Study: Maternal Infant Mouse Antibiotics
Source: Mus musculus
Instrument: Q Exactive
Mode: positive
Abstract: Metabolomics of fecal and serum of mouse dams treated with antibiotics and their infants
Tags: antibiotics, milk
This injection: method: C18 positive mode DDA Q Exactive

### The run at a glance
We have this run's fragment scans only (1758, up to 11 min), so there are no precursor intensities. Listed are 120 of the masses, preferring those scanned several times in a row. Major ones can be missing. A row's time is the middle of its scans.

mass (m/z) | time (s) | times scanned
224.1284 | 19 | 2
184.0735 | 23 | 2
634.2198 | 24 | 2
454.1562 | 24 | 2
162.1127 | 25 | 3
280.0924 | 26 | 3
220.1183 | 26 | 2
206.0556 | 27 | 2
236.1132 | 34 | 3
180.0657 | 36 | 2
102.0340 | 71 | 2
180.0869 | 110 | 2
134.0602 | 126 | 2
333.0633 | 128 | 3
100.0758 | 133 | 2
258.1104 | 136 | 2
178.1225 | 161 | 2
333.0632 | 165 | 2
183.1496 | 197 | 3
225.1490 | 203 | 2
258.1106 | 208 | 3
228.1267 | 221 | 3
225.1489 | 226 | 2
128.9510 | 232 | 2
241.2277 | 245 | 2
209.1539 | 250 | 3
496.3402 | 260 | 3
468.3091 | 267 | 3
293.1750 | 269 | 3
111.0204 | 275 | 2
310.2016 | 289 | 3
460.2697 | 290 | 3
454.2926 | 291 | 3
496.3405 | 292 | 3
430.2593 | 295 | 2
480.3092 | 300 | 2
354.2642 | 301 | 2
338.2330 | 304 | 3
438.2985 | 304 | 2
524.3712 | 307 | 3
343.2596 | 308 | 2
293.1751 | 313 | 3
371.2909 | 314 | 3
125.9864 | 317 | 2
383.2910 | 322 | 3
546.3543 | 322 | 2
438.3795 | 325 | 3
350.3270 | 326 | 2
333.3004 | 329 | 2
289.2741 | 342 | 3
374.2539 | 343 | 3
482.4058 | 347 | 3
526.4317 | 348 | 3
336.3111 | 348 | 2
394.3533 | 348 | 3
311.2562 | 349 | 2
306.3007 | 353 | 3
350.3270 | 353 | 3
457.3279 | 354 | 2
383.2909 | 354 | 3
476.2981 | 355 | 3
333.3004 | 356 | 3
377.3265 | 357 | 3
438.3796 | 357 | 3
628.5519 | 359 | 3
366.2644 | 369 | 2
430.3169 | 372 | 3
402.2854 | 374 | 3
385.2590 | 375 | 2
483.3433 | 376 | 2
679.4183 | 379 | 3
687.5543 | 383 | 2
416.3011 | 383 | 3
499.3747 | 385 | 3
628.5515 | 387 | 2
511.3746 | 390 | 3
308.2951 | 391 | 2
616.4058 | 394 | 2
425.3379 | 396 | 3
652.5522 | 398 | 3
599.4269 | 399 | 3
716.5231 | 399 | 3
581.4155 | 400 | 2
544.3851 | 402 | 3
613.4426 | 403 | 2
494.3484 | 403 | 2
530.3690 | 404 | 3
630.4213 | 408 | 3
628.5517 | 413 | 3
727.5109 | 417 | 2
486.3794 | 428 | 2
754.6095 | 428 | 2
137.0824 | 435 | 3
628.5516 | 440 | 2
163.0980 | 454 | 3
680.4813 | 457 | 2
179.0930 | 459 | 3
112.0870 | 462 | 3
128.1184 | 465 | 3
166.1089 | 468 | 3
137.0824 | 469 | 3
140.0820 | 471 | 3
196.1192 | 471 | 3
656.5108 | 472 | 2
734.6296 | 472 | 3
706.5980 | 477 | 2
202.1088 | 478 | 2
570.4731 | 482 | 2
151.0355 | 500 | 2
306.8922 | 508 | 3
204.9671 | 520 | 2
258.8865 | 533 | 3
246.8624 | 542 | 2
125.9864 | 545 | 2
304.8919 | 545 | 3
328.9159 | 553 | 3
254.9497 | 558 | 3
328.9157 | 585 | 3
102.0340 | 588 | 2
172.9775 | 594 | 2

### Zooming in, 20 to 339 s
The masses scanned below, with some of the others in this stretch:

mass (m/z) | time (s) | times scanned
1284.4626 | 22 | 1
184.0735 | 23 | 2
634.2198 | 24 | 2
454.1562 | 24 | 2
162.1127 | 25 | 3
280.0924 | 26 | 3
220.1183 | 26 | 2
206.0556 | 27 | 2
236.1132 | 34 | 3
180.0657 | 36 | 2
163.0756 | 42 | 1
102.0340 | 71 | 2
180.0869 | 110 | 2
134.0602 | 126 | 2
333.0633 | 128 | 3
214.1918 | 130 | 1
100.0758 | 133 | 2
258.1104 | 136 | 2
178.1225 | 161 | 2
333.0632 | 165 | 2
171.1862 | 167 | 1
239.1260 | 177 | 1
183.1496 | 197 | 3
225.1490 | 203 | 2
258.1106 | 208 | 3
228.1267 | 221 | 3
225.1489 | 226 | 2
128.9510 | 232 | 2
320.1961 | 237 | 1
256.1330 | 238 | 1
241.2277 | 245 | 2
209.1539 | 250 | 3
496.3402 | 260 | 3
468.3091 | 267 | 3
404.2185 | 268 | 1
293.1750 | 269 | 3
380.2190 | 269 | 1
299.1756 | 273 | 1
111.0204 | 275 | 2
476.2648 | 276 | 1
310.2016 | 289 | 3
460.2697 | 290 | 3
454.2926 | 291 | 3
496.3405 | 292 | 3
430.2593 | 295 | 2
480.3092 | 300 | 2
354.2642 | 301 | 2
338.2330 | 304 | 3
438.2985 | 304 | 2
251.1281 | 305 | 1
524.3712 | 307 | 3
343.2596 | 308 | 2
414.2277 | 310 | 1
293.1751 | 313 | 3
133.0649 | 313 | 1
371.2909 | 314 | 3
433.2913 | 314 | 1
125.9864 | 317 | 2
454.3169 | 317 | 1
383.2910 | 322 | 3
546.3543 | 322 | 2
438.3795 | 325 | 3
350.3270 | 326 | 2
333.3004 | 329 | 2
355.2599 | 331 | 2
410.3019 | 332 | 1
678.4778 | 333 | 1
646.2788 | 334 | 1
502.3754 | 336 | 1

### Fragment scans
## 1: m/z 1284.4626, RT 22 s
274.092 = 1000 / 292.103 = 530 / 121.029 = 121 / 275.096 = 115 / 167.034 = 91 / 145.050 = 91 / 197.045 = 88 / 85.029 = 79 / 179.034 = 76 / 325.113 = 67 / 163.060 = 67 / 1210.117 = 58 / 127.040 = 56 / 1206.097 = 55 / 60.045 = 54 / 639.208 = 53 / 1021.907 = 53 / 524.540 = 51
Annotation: Small ions: 163.060 C6H11O5+, 145.050 C6H9O4+, 127.040 C6H7O3+, 85.029 C4H5O2+, 60.045 C2H6NO+. No confident formula. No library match.

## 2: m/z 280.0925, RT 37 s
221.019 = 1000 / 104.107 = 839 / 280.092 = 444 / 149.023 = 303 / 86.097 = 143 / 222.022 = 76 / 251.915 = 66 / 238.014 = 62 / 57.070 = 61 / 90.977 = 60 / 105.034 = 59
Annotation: C8H20NO6P, seen as [M+Na]+; assigned to Glycero-3-phosphocholine, C[N+](C)(C)CCOP(=O)([O-])OCC(O)CO. Likely class: Glycerophospholipids.
Structure candidates for C8H20NO6P [M+Na]+, most likely first:
Glycero-3-phosphocholine, C[N+](C)(C)CCOP(=O)([O-])OCC(O)CO: 94%
something else: 6%
Fragment ions:
m/z 57.070 C4H9+
m/z 86.097 C5H12N+
m/z 104.107 C5H14NO+ choline
m/z 105.034 C7H5O+
m/z 221.019 C5H11NaO6P+ from *CCOP(=O)([O-])OCC(O)CO
m/z 280.092 C8H20NNaO6P+ (precursor)

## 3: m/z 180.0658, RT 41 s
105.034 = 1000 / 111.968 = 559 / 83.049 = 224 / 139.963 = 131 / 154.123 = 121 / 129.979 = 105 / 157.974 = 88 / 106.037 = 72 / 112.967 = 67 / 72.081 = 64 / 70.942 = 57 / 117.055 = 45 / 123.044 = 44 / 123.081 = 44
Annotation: Ion formula C9H10NO3+; adduct and structure open. Likely class: Benzene and substituted derivatives.
Fragment ions:
m/z 83.049 C5H7O+ (loss of C4H3NO2)
m/z 105.034 C7H5O+ (loss of C2H5NO2)
m/z 123.044 C7H7O2+ (loss of C2H3NO)

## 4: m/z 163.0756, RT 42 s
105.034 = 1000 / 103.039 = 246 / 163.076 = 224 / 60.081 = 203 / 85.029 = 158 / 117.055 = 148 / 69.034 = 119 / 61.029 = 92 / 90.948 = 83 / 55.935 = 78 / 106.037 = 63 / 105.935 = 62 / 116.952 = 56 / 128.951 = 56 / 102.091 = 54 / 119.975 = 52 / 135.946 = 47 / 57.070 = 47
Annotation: Ion formula C10H11O2+; adduct and structure open. Possibly formed in the source.
Fragment ions:
m/z 61.029 C2H5O2+
m/z 69.034 C4H5O+ (loss of C6H6O)
m/z 85.029 C4H5O2+ (loss of C6H6)
m/z 105.034 C7H5O+ (loss of C3H6O)
m/z 163.076 C10H11O2+ (precursor)

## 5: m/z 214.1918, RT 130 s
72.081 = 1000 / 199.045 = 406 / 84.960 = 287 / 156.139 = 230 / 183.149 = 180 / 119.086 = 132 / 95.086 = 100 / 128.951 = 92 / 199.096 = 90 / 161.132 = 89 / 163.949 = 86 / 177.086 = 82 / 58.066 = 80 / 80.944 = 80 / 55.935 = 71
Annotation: Neutral losses: CH5N to 183.149. Small ions: 156.139 C9H18NO+, 95.086 C7H11+, 72.081 C4H10N+, 58.066 C3H8N+. No confident formula. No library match.

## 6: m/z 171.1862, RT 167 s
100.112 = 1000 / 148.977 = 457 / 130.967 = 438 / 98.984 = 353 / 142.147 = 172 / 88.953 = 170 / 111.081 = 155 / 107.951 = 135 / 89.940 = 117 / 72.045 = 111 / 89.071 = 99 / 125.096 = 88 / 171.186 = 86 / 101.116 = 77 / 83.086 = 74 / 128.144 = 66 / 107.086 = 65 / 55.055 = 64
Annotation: Likely formula C10H22N2 ([M+H]+, ion C10H23N2+). Some main peaks are unassigned, so the spectrum may be mixed.

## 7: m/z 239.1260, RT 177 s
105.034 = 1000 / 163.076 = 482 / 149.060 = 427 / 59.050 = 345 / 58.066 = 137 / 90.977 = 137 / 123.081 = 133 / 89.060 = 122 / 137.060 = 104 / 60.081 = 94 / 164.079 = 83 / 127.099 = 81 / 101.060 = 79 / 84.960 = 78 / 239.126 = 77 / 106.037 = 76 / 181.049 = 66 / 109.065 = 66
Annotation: Ion formula probably C11H20NaO4+. Another ion of the same compound would help confirm this.
Fragment ions:
m/z 59.050 C3H7O+
m/z 89.060 C4H9O2+
m/z 101.060 C5H9O2+
m/z 105.034 C7H5O+
m/z 109.065 C7H9O+
m/z 123.081 C8H11O+
m/z 137.060 C8H9O2+
m/z 239.126 C11H20NaO4+ (precursor)

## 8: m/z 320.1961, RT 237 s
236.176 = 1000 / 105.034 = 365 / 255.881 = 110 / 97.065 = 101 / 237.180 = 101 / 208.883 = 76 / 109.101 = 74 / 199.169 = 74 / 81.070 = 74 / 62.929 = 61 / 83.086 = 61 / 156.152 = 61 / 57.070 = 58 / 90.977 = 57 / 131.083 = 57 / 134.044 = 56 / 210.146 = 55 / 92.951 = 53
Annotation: Small ions: 109.101 C8H13+, 97.065 C6H9O+, 83.086 C6H11+, 81.070 C6H9+, 57.070 C4H9+. No confident formula. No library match.

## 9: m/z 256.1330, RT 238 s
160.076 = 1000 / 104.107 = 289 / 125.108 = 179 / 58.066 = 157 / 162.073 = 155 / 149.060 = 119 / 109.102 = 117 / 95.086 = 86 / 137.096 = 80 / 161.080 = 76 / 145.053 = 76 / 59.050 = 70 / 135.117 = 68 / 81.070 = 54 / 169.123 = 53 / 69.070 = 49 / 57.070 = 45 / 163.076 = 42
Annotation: Small ions: 137.096 C9H13O+, 135.117 C10H15+, 125.108 C7H13N2+, 109.102 C8H13+, 104.107 C5H14NO+, 95.086 C7H11+, 81.070 C6H9+, 59.050 C3H7O+, 58.066 C3H8N+. Formula candidates: C16H18NO2+ 0.36. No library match.

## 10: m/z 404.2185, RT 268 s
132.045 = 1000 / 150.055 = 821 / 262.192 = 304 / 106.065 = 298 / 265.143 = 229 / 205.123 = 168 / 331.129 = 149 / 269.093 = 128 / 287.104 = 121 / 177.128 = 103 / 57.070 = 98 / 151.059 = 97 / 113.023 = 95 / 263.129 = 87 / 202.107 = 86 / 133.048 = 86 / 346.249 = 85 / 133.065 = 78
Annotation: Ion formula probably C21H30N3O5+.
Fragment ions:
m/z 57.070 C4H9+
m/z 106.065 C7H8N+
m/z 113.023 C5H5O3+
m/z 132.045 C8H6NO+
m/z 133.065 C9H9O+
m/z 150.055 C8H8NO2+
m/z 177.128 C12H17O+
m/z 202.107 C9H16NO4+
m/z 205.123 C13H17O2+
m/z 262.192 C15H24N3O+
m/z 263.129 C15H19O4+
m/z 265.143 C15H21O4+
m/z 287.104 C15H15N2O4+
m/z 331.129 C17H19N2O5+ (loss of C4H11N)

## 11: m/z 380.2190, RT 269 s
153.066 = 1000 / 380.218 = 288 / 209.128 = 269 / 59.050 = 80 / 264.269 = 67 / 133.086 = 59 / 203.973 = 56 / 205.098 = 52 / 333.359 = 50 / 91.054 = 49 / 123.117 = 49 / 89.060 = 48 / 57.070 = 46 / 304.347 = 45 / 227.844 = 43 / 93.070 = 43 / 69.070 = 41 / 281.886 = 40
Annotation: Small ions: 153.066 C7H9N2O2+, 133.086 C6H13O3+, 59.050 C3H7O+. Formula candidates: C19H30N3O5+ 0.15. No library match.

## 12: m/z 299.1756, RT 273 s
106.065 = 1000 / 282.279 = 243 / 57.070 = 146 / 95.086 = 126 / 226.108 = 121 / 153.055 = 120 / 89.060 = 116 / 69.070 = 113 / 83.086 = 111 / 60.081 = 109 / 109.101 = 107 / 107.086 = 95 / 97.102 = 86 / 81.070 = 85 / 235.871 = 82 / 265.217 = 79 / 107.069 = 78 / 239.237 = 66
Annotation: Small ions: 109.101 C8H13+, 107.086 C8H11+, 106.065 C7H8N+, 97.102 C7H13+, 95.086 C7H11+, 89.060 C4H9O2+, 83.086 C6H11+, 81.070 C6H9+, 69.070 C5H9+, 60.081 C3H10N+, 57.070 C4H9+. Formula candidates: C18H23N2O2+ 0.35. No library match.

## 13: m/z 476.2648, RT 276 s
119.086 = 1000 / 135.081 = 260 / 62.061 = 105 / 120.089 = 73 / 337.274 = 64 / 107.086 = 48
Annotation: Formula candidates: C26H38NO7+ 0.73. Assuming C26H38NO7+: peaks explained: 135.081 C9H11O+, 119.086 C9H11+, 107.086 C8H11+. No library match.

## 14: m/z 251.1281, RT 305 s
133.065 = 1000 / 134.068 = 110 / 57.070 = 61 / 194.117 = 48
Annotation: Likely formula C14H18O4 ([M+H]+, ion C14H19O4+).
Fragment ions:
m/z 57.070 C4H9+
m/z 133.065 C9H9O+

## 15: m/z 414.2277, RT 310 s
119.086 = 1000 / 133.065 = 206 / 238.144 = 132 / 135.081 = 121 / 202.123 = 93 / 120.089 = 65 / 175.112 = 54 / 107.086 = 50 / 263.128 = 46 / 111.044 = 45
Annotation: Ion formula C24H32NO5+; adduct and structure open.
Fragment ions:
m/z 107.086 C8H11+
m/z 111.044 C6H7O2+
m/z 119.086 C9H11+
m/z 133.065 C9H9O+
m/z 135.081 C9H11O+
m/z 175.112 C12H15O+
m/z 202.123 C13H16NO+
m/z 238.144 C13H20NO3+
m/z 263.128 C15H19O4+

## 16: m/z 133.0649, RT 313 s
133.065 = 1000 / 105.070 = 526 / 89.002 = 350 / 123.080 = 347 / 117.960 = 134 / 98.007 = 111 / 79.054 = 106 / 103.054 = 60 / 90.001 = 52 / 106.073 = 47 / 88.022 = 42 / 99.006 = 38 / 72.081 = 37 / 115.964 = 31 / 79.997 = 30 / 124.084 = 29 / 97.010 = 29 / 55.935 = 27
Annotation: Ion formula C9H9O+; adduct and structure open. Likely class: Benzene and substituted derivatives.
Fragment ions:
m/z 79.054 C6H7+ (loss of C3H2O)
m/z 103.054 C8H7+ (loss of CH2O)
m/z 105.070 C8H9+ (loss of CO)
m/z 133.065 C9H9O+ (precursor)

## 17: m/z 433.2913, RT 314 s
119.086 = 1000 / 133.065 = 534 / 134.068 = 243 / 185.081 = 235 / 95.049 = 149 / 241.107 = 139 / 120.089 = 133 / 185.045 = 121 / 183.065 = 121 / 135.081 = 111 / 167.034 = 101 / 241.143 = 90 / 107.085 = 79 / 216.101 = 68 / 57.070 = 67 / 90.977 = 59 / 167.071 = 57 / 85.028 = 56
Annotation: Small ions: 167.071 C9H11O3+, 135.081 C9H11O+, 119.086 C9H11+, 107.085 C8H11+, 95.049 C6H7O+, 85.028 C4H5O2+, 57.070 C4H9+. Formula candidates: C21H41N2O7+ 0.43. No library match.

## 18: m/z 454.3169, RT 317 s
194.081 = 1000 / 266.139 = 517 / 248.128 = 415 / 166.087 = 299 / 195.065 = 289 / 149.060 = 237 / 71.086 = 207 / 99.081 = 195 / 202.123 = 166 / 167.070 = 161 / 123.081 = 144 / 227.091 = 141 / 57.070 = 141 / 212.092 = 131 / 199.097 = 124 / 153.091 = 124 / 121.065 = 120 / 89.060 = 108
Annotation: The ion is best explained as C25H44NO6+.
Fragment ions:
m/z 57.070 C4H9+
m/z 71.086 C5H11+
m/z 99.081 C6H11O+
m/z 121.065 C8H9O+
m/z 123.081 C8H11O+
m/z 149.060 C9H9O2+
m/z 153.091 C9H13O2+
m/z 166.087 C9H12NO2+
m/z 167.070 C9H11O3+
m/z 194.081 C10H12NO3+
m/z 195.065 C10H11O4+
m/z 199.097 C10H15O4+
m/z 202.123 C13H16NO+
m/z 212.092 C10H14NO4+
m/z 227.091 C11H15O5+
m/z 248.128 C14H18NO3+
m/z 266.139 C14H20NO4+

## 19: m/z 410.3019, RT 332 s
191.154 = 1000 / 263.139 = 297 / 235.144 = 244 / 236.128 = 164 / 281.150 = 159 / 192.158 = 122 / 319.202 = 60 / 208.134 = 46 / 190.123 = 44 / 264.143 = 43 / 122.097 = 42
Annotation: Likely formula C22H36N2O4 ([M+NH4]+, ion C22H40N3O4+).
Fragment ions:
m/z 122.097 C8H12N+
m/z 190.123 C12H16NO+
m/z 191.154 C12H19N2+
m/z 208.134 C12H18NO2+
m/z 235.144 C13H19N2O2+
m/z 236.128 C13H18NO3+
m/z 281.150 C14H21N2O4+

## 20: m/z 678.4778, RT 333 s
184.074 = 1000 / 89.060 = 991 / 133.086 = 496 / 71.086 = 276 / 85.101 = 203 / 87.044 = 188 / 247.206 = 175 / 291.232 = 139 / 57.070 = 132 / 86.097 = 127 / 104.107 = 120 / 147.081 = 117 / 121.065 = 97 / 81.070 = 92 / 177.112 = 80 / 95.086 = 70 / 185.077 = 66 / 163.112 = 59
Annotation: Small ions: 163.112 C11H15O+, 133.086 C6H13O3+, 121.065 C8H9O+, 104.107 C5H14NO+, 95.086 C7H11+, 89.060 C4H9O2+, 87.044 C4H7O2+, 86.097 C5H12N+, 85.101 C6H13+, 81.070 C6H9+, 71.086 C5H11+, 57.070 C4H9+. No confident formula. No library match.

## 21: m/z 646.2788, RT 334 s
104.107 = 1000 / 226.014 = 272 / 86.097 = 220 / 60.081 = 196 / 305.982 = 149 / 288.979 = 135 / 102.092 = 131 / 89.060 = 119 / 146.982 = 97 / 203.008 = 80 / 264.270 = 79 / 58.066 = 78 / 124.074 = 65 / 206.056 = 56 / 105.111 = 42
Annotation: Small ions: 104.107 C5H14NO+, 102.092 C5H12NO+, 89.060 C4H9O2+, 86.097 C5H12N+, 60.081 C3H10N+, 58.066 C3H8N+. No confident formula. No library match.

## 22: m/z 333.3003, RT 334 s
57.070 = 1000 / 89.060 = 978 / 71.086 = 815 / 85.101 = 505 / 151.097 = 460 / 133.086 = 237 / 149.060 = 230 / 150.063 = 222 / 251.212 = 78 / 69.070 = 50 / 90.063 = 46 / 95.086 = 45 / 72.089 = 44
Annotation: [M+H]+ of C19H40O4; a weak lead is 2-[2-(2-tridecoxyethoxy)ethoxy]ethanol, CCCCCCCCCCCCCOCCOCCOCCO or something close to it. Likely class: Organooxygen compounds.
Fragment ions:
m/z 57.070 C4H9+
m/z 69.070 C5H9+
m/z 71.086 C5H11+
m/z 85.101 C6H13+
m/z 95.086 C7H11+
m/z 151.097 C6H15O4+

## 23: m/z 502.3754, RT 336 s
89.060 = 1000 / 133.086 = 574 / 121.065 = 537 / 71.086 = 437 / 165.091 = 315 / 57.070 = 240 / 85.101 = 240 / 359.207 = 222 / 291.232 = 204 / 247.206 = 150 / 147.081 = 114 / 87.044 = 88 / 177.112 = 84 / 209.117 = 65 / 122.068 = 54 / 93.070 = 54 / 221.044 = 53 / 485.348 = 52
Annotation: Likely formula C27H48O7 ([M+NH4]+, ion C27H52NO7+). Likely class: Benzene and substituted derivatives.
Structure candidates for C27H48O7 [M+NH4]+, most likely first:
CCCCCCC(C)(C)c1ccc(OCCOCCOCCOCCOCCOCCO)cc1: 21%
CCCCCCCCCc1ccc(OCCOCCOCCOCCOCCOCCO)cc1: 14%
something else: 65%
Fragment ions:
m/z 57.070 C4H9+
m/z 71.086 C5H11+
m/z 85.101 C6H13+
m/z 87.044 C4H7O2+
m/z 93.070 C7H9+
m/z 121.065 C8H9O+
m/z 147.081 C10H11O+
m/z 165.091 C10H13O2+
m/z 209.117 C12H17O3+
m/z 247.206 C17H27O+
m/z 359.207 C18H31O7+
m/z 485.348 C27H49O7+ (loss of NH3)

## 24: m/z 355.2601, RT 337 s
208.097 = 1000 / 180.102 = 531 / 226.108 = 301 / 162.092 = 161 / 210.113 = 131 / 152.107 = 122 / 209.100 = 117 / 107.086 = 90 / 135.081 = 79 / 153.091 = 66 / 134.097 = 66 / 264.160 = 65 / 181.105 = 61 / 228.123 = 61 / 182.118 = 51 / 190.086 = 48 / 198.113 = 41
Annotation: Likely formula C19H31NO4 ([M+NH4]+, ion C19H35N2O4+).
Fragment ions:
m/z 107.086 C8H11+
m/z 134.097 C9H12N+
m/z 135.081 C9H11O+
m/z 152.107 C9H14NO+
m/z 153.091 C9H13O2+
m/z 162.092 C10H12NO+
m/z 180.102 C10H14NO2+
m/z 182.118 C10H16NO2+
m/z 190.086 C11H12NO2+
m/z 198.113 C10H16NO3+
m/z 210.113 C11H16NO3+
m/z 226.108 C11H16NO4+
m/z 228.123 C11H18NO4+

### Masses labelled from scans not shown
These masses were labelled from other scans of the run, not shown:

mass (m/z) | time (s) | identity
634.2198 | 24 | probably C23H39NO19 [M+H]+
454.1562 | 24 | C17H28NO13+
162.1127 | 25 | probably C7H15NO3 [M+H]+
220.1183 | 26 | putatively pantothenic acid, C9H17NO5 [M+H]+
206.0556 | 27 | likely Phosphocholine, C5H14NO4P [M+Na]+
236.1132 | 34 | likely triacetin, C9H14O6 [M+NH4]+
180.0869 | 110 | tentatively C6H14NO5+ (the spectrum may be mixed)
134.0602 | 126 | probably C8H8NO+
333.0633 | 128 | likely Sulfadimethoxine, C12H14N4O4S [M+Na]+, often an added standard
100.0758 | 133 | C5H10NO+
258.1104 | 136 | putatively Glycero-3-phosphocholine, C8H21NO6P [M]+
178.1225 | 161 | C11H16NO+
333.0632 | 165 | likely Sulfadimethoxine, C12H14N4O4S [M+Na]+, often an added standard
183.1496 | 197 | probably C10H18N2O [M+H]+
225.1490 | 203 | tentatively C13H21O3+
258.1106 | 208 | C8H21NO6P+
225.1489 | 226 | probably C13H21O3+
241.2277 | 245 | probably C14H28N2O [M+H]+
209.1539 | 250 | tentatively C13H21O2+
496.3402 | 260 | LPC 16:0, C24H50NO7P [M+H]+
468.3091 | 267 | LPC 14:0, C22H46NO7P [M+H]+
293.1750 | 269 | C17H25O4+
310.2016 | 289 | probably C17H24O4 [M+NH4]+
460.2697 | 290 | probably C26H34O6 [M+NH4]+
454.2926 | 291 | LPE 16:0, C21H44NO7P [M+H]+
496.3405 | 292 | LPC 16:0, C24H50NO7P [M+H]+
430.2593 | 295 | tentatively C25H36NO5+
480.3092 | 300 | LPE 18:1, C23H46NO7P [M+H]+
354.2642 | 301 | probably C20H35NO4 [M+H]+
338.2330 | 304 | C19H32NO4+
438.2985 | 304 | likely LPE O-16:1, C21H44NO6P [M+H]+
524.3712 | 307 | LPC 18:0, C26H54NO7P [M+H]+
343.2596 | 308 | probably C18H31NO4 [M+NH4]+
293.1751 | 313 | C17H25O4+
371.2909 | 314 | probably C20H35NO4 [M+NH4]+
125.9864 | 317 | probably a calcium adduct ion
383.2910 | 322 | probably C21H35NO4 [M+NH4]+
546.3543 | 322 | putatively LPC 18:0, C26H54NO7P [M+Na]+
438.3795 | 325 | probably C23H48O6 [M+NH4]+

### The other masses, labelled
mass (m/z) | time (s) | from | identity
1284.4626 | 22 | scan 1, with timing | probably [2M+NH4]+ of the molecule that gives 634.2198 (C23H39NO19)
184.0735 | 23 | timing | probably [M+H]+ of the molecule that gives 206.0556 (likely Phosphocholine)
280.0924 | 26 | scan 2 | Glycero-3-phosphocholine, C8H20NO6P [M+Na]+
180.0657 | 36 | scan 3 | C9H10NO3+
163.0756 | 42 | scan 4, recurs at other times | C10H11O2+ (perhaps background, or a peak's tail)
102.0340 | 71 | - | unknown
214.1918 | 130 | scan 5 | unknown
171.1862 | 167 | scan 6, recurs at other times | probably C10H22N2 [M+H]+ (the spectrum may be mixed) (perhaps background, or a peak's tail)
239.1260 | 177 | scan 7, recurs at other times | tentatively C11H20NaO4+ (perhaps background, or a peak's tail)
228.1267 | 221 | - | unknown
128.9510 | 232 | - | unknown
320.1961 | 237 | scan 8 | unknown
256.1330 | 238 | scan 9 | unknown
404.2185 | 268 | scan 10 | tentatively C21H30N3O5+
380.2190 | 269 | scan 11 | unknown
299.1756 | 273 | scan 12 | unknown
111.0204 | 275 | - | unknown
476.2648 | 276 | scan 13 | unknown
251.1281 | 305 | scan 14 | probably C14H18O4 [M+H]+
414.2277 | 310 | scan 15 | C24H32NO5+
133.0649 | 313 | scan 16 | C9H9O+
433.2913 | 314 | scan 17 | unknown
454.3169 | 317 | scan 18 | C25H44NO6+
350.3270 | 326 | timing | probably [M+NH4]+ of the molecule that gives 333.3004 (tentatively 2-[2-(2-tridecoxyethoxy)ethoxy]ethanol or an isomer), usually a lab contaminant
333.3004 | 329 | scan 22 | tentatively 2-[2-(2-tridecoxyethoxy)ethoxy]ethanol or an isomer, C19H40O4 [M+H]+, usually a lab contaminant
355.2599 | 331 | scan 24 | probably C19H31NO4 [M+NH4]+
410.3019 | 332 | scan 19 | probably C22H36N2O4 [M+NH4]+
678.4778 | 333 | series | likely an ethoxylated polymer, in a series with steps of C2H4O
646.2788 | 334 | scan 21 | unknown
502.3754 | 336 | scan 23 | probably C27H48O7 [M+NH4]+, in a PEG-type series, so probably a contaminant

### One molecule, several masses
- At 24 s, 2 masses probably come from one molecule, C23H39NO19: 634.2198 [M+H]+ and 1284.4626 [2M+NH4]+.
- At 27 s, 2 masses probably come from one molecule, likely Phosphocholine (C5H14NO4P): 206.0556 [M+Na]+ and 184.0735 [M+H]+.
- At 329 s, 2 masses probably come from one molecule, tentatively 2-[2-(2-tridecoxyethoxy)ethoxy]ethanol or an isomer (C19H40O4), usually a lab contaminant: 333.3004 [M+H]+ and 350.3270 [M+NH4]+.